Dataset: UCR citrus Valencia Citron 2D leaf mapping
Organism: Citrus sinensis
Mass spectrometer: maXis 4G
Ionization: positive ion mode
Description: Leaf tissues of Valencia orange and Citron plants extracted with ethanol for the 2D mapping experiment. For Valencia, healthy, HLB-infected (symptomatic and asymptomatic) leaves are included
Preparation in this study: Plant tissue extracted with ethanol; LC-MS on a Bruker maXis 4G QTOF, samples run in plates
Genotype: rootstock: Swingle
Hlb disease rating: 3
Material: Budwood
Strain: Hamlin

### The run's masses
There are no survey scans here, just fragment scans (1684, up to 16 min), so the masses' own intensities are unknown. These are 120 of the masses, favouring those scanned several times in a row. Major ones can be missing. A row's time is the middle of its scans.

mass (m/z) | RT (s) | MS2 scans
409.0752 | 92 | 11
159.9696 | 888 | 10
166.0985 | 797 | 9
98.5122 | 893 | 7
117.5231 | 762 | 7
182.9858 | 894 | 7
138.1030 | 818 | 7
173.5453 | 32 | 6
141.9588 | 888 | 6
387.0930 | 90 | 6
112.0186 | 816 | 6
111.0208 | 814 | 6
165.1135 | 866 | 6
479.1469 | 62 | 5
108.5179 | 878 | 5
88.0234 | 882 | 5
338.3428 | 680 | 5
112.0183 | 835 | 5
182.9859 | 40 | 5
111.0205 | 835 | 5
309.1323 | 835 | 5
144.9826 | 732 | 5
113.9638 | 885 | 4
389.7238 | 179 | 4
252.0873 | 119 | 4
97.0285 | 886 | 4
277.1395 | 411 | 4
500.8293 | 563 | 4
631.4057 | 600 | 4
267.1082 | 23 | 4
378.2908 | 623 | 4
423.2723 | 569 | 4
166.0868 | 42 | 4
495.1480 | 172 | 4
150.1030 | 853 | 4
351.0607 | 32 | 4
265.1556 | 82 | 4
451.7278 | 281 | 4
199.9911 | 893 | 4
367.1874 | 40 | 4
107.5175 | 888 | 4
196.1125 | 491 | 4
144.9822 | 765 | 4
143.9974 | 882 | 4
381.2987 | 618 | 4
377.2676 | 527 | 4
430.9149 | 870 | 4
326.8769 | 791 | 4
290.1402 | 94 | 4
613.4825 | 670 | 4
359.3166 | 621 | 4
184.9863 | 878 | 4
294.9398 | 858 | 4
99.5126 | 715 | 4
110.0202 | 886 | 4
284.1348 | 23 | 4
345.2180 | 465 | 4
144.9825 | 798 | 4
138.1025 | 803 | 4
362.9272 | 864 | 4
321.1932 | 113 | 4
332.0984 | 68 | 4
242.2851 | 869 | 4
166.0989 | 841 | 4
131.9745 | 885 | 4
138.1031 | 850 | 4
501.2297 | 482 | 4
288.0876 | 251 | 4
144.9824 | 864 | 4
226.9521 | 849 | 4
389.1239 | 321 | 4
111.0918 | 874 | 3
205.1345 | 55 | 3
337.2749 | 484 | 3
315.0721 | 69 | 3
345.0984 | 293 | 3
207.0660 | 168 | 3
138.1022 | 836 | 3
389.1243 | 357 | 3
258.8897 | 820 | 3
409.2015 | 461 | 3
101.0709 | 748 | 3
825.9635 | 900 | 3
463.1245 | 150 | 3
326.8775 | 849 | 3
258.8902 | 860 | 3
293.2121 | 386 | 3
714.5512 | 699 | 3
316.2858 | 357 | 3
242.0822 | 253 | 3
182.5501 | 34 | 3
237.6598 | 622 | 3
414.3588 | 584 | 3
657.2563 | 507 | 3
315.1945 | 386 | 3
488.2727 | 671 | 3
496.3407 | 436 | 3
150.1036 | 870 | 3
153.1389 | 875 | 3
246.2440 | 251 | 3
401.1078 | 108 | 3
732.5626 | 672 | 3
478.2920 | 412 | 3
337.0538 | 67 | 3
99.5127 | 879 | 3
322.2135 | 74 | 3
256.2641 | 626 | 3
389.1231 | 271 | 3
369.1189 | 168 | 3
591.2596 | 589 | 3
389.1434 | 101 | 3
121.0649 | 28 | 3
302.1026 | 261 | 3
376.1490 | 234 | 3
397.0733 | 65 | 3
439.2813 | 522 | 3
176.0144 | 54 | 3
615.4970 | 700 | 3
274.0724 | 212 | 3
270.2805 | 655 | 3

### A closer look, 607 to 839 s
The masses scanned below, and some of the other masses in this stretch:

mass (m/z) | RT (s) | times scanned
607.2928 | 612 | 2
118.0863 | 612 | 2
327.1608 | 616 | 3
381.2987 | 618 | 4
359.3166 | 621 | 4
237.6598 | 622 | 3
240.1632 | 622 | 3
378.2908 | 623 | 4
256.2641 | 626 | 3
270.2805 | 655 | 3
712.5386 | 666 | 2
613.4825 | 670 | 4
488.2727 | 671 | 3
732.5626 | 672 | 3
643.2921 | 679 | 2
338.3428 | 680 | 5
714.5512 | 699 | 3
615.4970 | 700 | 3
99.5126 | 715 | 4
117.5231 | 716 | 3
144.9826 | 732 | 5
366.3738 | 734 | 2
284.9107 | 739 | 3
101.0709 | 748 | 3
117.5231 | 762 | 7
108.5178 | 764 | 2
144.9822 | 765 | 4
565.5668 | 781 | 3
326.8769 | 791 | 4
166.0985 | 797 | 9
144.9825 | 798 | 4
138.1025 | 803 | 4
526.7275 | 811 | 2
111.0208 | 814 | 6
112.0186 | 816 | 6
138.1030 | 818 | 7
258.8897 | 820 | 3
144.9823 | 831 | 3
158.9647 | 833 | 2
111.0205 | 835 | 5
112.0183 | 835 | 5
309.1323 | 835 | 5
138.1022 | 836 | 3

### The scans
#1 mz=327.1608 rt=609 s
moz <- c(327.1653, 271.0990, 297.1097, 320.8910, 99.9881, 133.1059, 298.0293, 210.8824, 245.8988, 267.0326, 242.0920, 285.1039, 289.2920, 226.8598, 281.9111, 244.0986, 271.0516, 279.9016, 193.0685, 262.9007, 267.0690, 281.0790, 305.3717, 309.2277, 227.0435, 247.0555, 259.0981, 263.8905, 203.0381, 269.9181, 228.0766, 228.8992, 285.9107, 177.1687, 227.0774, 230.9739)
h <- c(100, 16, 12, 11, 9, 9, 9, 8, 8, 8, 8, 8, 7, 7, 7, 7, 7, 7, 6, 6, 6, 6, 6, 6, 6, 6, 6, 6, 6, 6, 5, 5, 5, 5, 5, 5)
Neutral losses: C4H8 to 271.0990, C5H8 to 259.0981. Formula: undetermined. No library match.

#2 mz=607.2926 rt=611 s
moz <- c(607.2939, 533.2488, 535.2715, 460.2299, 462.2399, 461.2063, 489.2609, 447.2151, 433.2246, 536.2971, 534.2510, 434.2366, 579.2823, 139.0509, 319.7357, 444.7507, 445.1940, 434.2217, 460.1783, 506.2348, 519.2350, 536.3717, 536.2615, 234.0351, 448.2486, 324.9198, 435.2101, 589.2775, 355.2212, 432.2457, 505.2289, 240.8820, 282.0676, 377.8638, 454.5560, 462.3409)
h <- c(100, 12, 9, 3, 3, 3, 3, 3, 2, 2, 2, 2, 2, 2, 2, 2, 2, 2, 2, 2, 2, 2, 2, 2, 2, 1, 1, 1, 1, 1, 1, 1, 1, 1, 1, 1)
Ion C36H39N4O5+, likely [M+H]+ of C36H38N4O5; structure open. A better scan would help confirm this.
Peak formulas, by exact mass: 139.0509 = C6H7N2O2+; 434.2217 = C29H28N3O+ (C7H11NO4 lost); 448.2486 = C28H34NO4+ (C8H5N3O lost); 460.1783 = C33H22N3+; 460.2299 = C32H30NO2+ (C4H9N3O3 lost); 506.2348 = C33H32NO4+ (C3H7N3O lost); 519.2350 = C32H31N4O3+ (C4H8O2 lost); 535.2715 = C33H35N4O3+ (C3H4O2 lost); 589.2775 = C36H37N4O4+ (H2O lost); 607.2939 = precursor

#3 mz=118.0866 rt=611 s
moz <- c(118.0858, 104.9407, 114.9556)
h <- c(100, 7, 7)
Ion formula probably C5H12NO2+.

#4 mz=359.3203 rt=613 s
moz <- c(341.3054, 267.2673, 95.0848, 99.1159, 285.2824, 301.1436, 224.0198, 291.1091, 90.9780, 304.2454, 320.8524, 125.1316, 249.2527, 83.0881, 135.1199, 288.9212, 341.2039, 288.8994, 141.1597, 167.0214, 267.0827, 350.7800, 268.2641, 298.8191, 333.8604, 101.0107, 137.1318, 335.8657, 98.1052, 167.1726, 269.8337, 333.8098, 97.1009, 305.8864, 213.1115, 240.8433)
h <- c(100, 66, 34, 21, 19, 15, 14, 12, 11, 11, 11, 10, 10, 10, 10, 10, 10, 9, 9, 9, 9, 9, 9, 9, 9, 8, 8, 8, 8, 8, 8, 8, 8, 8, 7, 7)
Small ions: 125.1316 C9H17+, 99.1159 C7H15+, 97.1009 C7H13+. Formula: undetermined. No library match.

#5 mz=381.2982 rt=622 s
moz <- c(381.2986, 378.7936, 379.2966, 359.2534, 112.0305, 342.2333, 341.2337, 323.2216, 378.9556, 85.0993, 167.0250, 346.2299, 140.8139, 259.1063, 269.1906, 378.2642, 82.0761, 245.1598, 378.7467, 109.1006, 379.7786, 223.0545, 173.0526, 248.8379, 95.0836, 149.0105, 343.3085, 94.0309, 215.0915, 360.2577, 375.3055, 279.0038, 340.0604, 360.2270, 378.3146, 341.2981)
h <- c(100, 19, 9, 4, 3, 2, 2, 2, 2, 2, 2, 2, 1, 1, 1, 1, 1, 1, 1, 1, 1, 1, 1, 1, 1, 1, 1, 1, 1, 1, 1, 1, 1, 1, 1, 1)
Ion formula C21H42NaO4+; adduct and structure open. This ion alone may not settle the call.

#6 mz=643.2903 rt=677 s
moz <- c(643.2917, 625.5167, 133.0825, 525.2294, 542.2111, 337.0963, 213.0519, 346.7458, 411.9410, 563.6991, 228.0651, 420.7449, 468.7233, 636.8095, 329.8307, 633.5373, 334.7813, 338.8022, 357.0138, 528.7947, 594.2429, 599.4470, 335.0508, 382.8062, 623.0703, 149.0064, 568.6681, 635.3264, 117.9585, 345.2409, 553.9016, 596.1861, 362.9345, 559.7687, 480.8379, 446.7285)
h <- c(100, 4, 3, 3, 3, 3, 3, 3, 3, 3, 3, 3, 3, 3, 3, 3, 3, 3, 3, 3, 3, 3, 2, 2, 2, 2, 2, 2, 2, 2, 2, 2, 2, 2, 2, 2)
Ion formula probably C37H40N4NaO5+. This ion alone may not settle the call.

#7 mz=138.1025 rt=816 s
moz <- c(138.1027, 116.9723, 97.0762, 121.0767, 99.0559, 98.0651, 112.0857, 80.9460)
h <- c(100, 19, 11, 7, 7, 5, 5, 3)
Ion formula probably C7H12N3+.

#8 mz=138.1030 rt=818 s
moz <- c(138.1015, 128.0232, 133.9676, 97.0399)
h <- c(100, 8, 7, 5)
Ion formula probably C7H12N3+.

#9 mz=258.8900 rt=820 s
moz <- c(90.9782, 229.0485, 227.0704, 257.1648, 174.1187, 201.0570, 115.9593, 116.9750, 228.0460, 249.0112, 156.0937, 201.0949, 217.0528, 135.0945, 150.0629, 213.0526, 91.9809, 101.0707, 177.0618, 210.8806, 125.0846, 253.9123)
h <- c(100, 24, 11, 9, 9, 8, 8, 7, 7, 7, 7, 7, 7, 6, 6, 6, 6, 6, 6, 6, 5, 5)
Reads as inorganic or metal-containing ion. A better scan would help confirm this.

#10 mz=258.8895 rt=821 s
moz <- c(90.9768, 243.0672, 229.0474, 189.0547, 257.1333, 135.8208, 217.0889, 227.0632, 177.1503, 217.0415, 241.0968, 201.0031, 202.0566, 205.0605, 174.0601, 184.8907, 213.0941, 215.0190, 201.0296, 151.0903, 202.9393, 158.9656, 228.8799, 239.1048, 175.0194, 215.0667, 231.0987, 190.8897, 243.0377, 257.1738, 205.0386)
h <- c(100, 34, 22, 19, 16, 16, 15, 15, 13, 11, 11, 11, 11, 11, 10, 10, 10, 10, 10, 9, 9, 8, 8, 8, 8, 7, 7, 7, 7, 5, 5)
Reads as inorganic or metal-containing ion. A better scan would help confirm this.

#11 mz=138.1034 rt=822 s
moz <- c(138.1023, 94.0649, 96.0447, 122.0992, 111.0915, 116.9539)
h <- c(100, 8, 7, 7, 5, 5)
Ion formula probably C7H12N3+.

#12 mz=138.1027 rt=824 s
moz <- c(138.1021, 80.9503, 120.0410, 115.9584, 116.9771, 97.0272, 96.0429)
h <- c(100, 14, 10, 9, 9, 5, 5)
Ion formula probably C7H12N3+.

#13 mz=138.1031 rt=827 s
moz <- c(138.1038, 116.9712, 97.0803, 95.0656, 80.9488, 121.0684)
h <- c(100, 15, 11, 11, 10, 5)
Ion formula probably C7H12N3+.

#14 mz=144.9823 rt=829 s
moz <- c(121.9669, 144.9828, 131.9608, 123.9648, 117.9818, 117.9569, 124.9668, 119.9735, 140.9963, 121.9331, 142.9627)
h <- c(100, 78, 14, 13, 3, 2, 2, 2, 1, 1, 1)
Reads as inorganic or metal-containing ion.

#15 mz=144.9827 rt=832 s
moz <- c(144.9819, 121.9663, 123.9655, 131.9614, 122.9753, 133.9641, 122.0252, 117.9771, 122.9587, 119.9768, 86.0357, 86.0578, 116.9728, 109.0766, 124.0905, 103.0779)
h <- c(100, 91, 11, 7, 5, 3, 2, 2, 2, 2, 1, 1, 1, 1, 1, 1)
Reads as inorganic or metal-containing ion.

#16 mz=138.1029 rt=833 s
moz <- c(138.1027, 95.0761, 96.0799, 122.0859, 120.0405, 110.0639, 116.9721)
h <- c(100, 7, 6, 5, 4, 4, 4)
Ion formula probably C7H12N3+. A better scan would help confirm this.

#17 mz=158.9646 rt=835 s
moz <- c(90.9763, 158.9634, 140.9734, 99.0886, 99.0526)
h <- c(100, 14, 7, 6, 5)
Reads as salt cluster ion. A better scan would help confirm this.

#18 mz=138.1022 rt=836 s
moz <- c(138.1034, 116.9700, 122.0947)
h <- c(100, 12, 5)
Ion formula probably C7H12N3+. A better scan would help confirm this.

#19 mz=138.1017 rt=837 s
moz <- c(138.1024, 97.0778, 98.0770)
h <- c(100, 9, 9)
Ion formula probably C7H12N3+. A better scan would help confirm this.

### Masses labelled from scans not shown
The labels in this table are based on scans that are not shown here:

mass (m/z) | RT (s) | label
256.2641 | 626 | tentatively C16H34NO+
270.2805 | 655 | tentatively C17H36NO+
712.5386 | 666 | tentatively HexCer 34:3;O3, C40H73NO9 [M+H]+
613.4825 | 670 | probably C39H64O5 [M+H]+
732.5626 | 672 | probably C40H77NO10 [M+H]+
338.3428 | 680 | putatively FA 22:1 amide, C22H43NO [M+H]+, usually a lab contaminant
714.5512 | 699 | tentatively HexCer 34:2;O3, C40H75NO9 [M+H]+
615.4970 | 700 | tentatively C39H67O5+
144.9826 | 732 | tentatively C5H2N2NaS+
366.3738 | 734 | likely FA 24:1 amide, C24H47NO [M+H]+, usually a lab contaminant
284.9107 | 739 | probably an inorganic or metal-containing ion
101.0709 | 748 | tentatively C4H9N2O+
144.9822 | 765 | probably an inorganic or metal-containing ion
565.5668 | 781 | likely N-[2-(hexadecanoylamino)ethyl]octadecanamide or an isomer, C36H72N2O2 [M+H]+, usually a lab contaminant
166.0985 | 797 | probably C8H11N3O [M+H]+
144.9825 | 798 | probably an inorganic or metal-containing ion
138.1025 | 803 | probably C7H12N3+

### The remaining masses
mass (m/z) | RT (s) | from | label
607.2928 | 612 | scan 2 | probably C36H38N4O5 [M+H]+
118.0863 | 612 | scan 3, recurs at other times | tentatively C5H12NO2+ (perhaps background, or a peak's tail)
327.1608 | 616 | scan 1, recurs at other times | no label (perhaps background, or a peak's tail)
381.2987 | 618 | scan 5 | probably C21H42NaO4+
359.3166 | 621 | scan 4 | no label
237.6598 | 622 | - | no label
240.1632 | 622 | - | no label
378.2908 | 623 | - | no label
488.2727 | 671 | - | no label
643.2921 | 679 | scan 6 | tentatively C37H40N4NaO5+
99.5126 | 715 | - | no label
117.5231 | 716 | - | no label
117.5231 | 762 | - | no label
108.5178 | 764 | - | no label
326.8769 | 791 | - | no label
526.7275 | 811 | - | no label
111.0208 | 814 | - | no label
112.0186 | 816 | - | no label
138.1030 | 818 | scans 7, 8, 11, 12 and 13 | tentatively C7H12N3+
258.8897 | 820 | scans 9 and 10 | probably an inorganic or metal-containing ion
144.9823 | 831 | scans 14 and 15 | probably an inorganic or metal-containing ion
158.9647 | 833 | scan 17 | probably a salt cluster ion
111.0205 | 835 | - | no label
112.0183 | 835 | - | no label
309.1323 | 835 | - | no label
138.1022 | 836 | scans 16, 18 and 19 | tentatively C7H12N3+